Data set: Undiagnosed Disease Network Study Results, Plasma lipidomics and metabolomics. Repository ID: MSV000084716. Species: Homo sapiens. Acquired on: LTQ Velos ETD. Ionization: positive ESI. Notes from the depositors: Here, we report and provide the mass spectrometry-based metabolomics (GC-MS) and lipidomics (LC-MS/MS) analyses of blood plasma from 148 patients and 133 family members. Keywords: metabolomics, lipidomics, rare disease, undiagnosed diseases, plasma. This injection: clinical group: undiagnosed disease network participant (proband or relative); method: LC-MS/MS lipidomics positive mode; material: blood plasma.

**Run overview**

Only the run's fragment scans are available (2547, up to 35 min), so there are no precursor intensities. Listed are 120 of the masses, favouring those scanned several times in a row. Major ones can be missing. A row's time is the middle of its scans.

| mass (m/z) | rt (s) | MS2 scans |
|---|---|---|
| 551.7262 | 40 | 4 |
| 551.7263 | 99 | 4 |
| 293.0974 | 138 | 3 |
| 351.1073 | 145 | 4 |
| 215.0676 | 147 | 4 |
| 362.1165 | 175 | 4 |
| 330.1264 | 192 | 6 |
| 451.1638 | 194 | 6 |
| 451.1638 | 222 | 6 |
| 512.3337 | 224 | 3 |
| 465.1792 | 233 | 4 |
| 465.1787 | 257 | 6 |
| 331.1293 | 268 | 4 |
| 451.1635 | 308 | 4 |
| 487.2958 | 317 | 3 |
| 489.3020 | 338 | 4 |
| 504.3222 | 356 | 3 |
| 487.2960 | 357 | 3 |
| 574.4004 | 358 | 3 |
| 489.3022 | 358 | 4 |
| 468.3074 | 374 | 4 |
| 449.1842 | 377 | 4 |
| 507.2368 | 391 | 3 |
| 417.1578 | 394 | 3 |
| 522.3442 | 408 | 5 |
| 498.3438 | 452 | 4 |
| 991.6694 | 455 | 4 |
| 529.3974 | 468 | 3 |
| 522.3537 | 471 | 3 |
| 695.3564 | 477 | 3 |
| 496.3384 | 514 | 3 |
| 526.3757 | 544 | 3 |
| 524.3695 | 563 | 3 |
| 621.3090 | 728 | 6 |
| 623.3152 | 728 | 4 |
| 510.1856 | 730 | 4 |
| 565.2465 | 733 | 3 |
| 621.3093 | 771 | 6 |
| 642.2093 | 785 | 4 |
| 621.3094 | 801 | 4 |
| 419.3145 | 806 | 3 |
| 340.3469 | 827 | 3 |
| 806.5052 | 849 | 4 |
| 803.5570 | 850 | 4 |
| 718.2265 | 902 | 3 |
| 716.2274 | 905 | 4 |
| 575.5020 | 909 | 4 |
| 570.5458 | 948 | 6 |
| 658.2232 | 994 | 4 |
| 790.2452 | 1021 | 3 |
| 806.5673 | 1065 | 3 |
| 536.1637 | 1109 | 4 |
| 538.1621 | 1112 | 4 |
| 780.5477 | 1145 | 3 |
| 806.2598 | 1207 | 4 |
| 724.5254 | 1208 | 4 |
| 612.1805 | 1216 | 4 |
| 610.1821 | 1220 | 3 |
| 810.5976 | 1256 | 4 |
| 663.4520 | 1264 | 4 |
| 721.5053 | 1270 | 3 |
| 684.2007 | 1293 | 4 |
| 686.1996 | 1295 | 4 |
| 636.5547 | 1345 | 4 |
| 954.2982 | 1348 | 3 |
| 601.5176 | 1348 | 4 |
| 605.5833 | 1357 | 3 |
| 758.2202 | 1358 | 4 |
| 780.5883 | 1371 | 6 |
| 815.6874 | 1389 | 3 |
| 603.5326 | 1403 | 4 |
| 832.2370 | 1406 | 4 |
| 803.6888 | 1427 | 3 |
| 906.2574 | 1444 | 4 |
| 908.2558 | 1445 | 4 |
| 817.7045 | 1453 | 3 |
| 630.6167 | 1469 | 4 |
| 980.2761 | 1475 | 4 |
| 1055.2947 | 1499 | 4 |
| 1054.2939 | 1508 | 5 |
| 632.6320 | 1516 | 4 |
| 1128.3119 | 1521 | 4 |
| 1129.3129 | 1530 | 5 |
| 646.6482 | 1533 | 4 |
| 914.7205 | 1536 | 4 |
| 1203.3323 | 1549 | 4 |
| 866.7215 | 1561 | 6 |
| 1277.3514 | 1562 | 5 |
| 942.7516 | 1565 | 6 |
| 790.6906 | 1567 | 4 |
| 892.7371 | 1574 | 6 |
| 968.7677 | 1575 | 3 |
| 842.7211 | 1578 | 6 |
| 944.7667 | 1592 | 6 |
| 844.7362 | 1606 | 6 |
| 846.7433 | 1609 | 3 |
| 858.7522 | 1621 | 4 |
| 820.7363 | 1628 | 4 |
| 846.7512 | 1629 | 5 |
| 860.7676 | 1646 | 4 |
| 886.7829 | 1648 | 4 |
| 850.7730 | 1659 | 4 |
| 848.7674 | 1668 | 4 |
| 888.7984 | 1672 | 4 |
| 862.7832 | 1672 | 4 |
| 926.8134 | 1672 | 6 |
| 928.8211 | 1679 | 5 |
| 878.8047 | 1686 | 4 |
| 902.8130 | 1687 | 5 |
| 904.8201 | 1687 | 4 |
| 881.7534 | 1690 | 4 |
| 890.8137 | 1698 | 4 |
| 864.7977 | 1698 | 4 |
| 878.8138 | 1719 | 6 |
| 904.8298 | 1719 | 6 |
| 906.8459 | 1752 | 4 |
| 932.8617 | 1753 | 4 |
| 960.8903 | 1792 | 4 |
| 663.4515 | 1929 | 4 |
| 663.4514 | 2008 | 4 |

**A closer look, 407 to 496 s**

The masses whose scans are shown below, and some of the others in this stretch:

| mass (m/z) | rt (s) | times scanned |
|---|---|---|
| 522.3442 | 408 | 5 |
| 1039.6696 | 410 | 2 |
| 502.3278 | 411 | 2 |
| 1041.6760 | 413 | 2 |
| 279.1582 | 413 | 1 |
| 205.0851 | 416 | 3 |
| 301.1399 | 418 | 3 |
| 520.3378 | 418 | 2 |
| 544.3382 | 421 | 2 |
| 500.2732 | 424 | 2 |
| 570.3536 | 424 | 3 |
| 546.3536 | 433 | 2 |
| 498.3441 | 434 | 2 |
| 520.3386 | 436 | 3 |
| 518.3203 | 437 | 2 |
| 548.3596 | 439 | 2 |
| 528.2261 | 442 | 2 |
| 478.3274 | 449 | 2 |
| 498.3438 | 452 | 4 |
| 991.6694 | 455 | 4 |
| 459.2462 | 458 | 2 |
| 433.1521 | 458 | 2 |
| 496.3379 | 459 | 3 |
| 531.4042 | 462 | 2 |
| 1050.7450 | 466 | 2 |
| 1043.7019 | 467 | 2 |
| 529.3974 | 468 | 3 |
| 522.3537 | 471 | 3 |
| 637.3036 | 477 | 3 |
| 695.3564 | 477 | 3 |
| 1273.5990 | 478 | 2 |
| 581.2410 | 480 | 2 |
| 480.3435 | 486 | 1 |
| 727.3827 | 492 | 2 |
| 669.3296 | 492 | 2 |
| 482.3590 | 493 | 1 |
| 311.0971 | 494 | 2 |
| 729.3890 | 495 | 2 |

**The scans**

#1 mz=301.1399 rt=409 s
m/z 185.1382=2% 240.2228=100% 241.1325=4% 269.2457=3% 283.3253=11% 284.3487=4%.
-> Ion formula probably C16H22NaO4+. A better scan would help confirm this.

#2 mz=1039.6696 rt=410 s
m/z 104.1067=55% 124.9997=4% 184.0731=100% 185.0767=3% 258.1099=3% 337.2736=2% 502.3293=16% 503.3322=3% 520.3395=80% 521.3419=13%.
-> Ion formula probably C52H101N2O14P2+. Confidence 0.84.
Annotated peaks: 104.1067 C5H14NO+ | 184.0731 C5H15NO4P+

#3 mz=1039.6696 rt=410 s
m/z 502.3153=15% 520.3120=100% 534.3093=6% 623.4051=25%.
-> Ion formula probably C52H101N2O14P2+. A better scan would help confirm this. Much of the strong signal is not assigned to this ion.

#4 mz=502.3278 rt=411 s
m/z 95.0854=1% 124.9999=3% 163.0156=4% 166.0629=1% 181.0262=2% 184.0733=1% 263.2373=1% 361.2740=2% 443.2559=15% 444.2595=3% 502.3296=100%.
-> Ion formula probably C26H49NO6P+. Confidence 0.88.
Annotated peaks: 124.9999 C2H6O4P+ | 163.0156 C5H8O4P+ | 181.0262 C5H10O5P+ | 184.0733 C5H15NO4P+ | 361.2740 C23H37O3+ | 443.2559 C23H40O6P+ (C3H9N lost) | 502.3296 C26H49NO6P+ (precursor)

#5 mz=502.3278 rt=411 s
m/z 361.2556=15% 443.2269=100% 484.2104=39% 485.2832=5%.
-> Ion formula probably C26H49NO6P+. A better scan would help confirm this.

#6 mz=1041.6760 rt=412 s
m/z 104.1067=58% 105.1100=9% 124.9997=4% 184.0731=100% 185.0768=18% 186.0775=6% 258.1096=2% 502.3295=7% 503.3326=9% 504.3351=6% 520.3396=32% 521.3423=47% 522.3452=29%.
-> Ion formula probably C52H101N2O14P2+. The selected precursor is its M+2 isotope peak. Confidence 0.79.

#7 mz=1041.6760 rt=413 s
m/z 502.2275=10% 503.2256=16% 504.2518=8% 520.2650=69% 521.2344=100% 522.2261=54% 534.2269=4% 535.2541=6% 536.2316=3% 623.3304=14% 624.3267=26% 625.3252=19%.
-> Ion formula probably C52H101N2O14P2+. The selected precursor is its M+2 isotope peak.

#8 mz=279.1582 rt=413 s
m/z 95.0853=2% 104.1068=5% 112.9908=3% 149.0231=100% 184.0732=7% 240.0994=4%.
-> [M+H]+ of C16H22O4; a weak lead is Dibutyl phthalate, CCCCOC(=O)c1ccccc1C(=O)OCCCC or something close to it. Confidence 0.51.
Annotated peaks: 149.0231 C8H5O3+

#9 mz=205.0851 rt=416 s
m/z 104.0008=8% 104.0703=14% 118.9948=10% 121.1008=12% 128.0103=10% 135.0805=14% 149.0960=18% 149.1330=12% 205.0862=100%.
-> Ion formula probably C12H13O3+.

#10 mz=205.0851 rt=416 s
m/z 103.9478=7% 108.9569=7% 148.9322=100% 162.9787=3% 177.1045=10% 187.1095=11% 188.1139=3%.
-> Ion formula probably C12H13O3+. A better scan would help confirm this. Much of the strong signal is not assigned to this ion.

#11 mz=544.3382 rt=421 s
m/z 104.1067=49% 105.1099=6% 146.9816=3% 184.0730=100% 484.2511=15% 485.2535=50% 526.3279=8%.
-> Probably LPC 20:4, C28H50NO7P, as [M+H]+. Confidence 0.75.
Annotated peaks: 104.1067 C5H14NO+ | 184.0730 C5H15NO4P+ | 526.3279 C28H49NO6P+ (H2O lost)

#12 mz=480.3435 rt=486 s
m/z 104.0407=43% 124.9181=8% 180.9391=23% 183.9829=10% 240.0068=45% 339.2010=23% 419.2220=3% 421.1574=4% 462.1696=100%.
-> Ion formula probably C24H51NO6P+. A better scan would help confirm this.

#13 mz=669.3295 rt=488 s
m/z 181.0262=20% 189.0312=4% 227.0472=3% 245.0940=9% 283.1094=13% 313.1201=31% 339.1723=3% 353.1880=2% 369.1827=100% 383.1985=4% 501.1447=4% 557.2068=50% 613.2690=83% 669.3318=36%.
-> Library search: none. Candidate ion formulas, none certain: C34H55O9P2+, score 0.14. Losses from the precursor: C4H8 to 613.2690.

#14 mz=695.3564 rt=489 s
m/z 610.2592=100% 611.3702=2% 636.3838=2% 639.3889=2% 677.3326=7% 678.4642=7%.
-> Ion formula probably C35H57N2O8P2+. Another ion of the same compound would help confirm this.

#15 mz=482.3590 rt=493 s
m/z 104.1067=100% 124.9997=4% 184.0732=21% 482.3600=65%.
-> Probably LPC O-16:0, C24H52NO6P, as [M+H]+. Confidence 0.84.
Annotated peaks: 104.1067 C5H14NO+ | 184.0732 C5H15NO4P+ | 482.3600 C24H53NO6P+ (precursor)

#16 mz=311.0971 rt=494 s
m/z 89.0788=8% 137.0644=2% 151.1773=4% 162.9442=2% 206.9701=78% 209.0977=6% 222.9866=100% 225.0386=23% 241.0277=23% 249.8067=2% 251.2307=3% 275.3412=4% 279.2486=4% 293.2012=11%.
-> Likely siloxane background ion. A better scan would help confirm this. Confidence 0.93.

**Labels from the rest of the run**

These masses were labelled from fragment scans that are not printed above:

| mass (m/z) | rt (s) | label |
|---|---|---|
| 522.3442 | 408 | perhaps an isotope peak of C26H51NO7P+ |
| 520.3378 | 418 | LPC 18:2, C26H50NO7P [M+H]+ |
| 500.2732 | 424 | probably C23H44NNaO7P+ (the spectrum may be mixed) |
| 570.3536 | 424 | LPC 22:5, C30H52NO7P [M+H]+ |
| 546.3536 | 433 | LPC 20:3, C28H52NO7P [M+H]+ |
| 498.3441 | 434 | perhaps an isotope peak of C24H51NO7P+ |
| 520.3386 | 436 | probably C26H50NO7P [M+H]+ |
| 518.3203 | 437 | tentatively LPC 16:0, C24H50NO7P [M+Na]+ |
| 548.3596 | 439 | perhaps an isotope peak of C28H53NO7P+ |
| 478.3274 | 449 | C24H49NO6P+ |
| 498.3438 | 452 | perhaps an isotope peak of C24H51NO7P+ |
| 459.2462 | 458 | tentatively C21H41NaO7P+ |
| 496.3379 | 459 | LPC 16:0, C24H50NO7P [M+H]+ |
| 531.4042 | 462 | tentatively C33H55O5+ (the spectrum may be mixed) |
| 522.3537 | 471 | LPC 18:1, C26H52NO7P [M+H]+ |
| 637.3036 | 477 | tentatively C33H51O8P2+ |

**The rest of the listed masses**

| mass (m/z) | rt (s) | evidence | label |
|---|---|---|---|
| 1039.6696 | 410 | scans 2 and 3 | tentatively C52H101N2O14P2+ |
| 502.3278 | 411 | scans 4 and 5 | tentatively C26H49NO6P+ |
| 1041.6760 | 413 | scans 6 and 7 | perhaps an isotope peak of C52H101N2O14P2+ |
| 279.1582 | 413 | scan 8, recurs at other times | tentatively Dibutyl phthalate or an isomer, C16H22O4 [M+H]+, usually a lab contaminant (perhaps background, or a peak's tail) |
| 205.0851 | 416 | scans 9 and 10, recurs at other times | tentatively C12H13O3+ (perhaps background, or a peak's tail) |
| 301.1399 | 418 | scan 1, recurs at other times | tentatively C16H22NaO4+ (perhaps background, or a peak's tail) |
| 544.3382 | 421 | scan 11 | likely LPC 20:4, C28H50NO7P [M+H]+ |
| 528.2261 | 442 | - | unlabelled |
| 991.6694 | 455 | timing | probably [2M+H]+ of the molecule that gives 496.3379 (LPC 16:0) |
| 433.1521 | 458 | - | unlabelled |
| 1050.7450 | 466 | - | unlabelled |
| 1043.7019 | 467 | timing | probably [2M+H]+ of the molecule that gives 522.3537 (LPC 18:1) |
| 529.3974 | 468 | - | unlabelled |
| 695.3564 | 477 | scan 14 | tentatively C35H57N2O8P2+ |
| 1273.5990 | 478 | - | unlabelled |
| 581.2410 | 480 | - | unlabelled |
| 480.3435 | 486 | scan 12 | tentatively C24H51NO6P+ |
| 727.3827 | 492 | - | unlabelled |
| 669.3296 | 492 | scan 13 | unlabelled |
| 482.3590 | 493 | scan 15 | likely LPC O-16:0, C24H52NO6P [M+H]+ |
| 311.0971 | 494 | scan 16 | probably a siloxane background ion |
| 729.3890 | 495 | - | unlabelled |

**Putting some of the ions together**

- At 459 s, 2 masses probably come from one molecule, LPC 16:0 (C24H50NO7P): 496.3379 [M+H]+ and 991.6694 [2M+H]+.
- At 471 s, 2 masses probably come from one molecule, LPC 18:1 (C26H52NO7P): 522.3537 [M+H]+ and 1043.7019 [2M+H]+.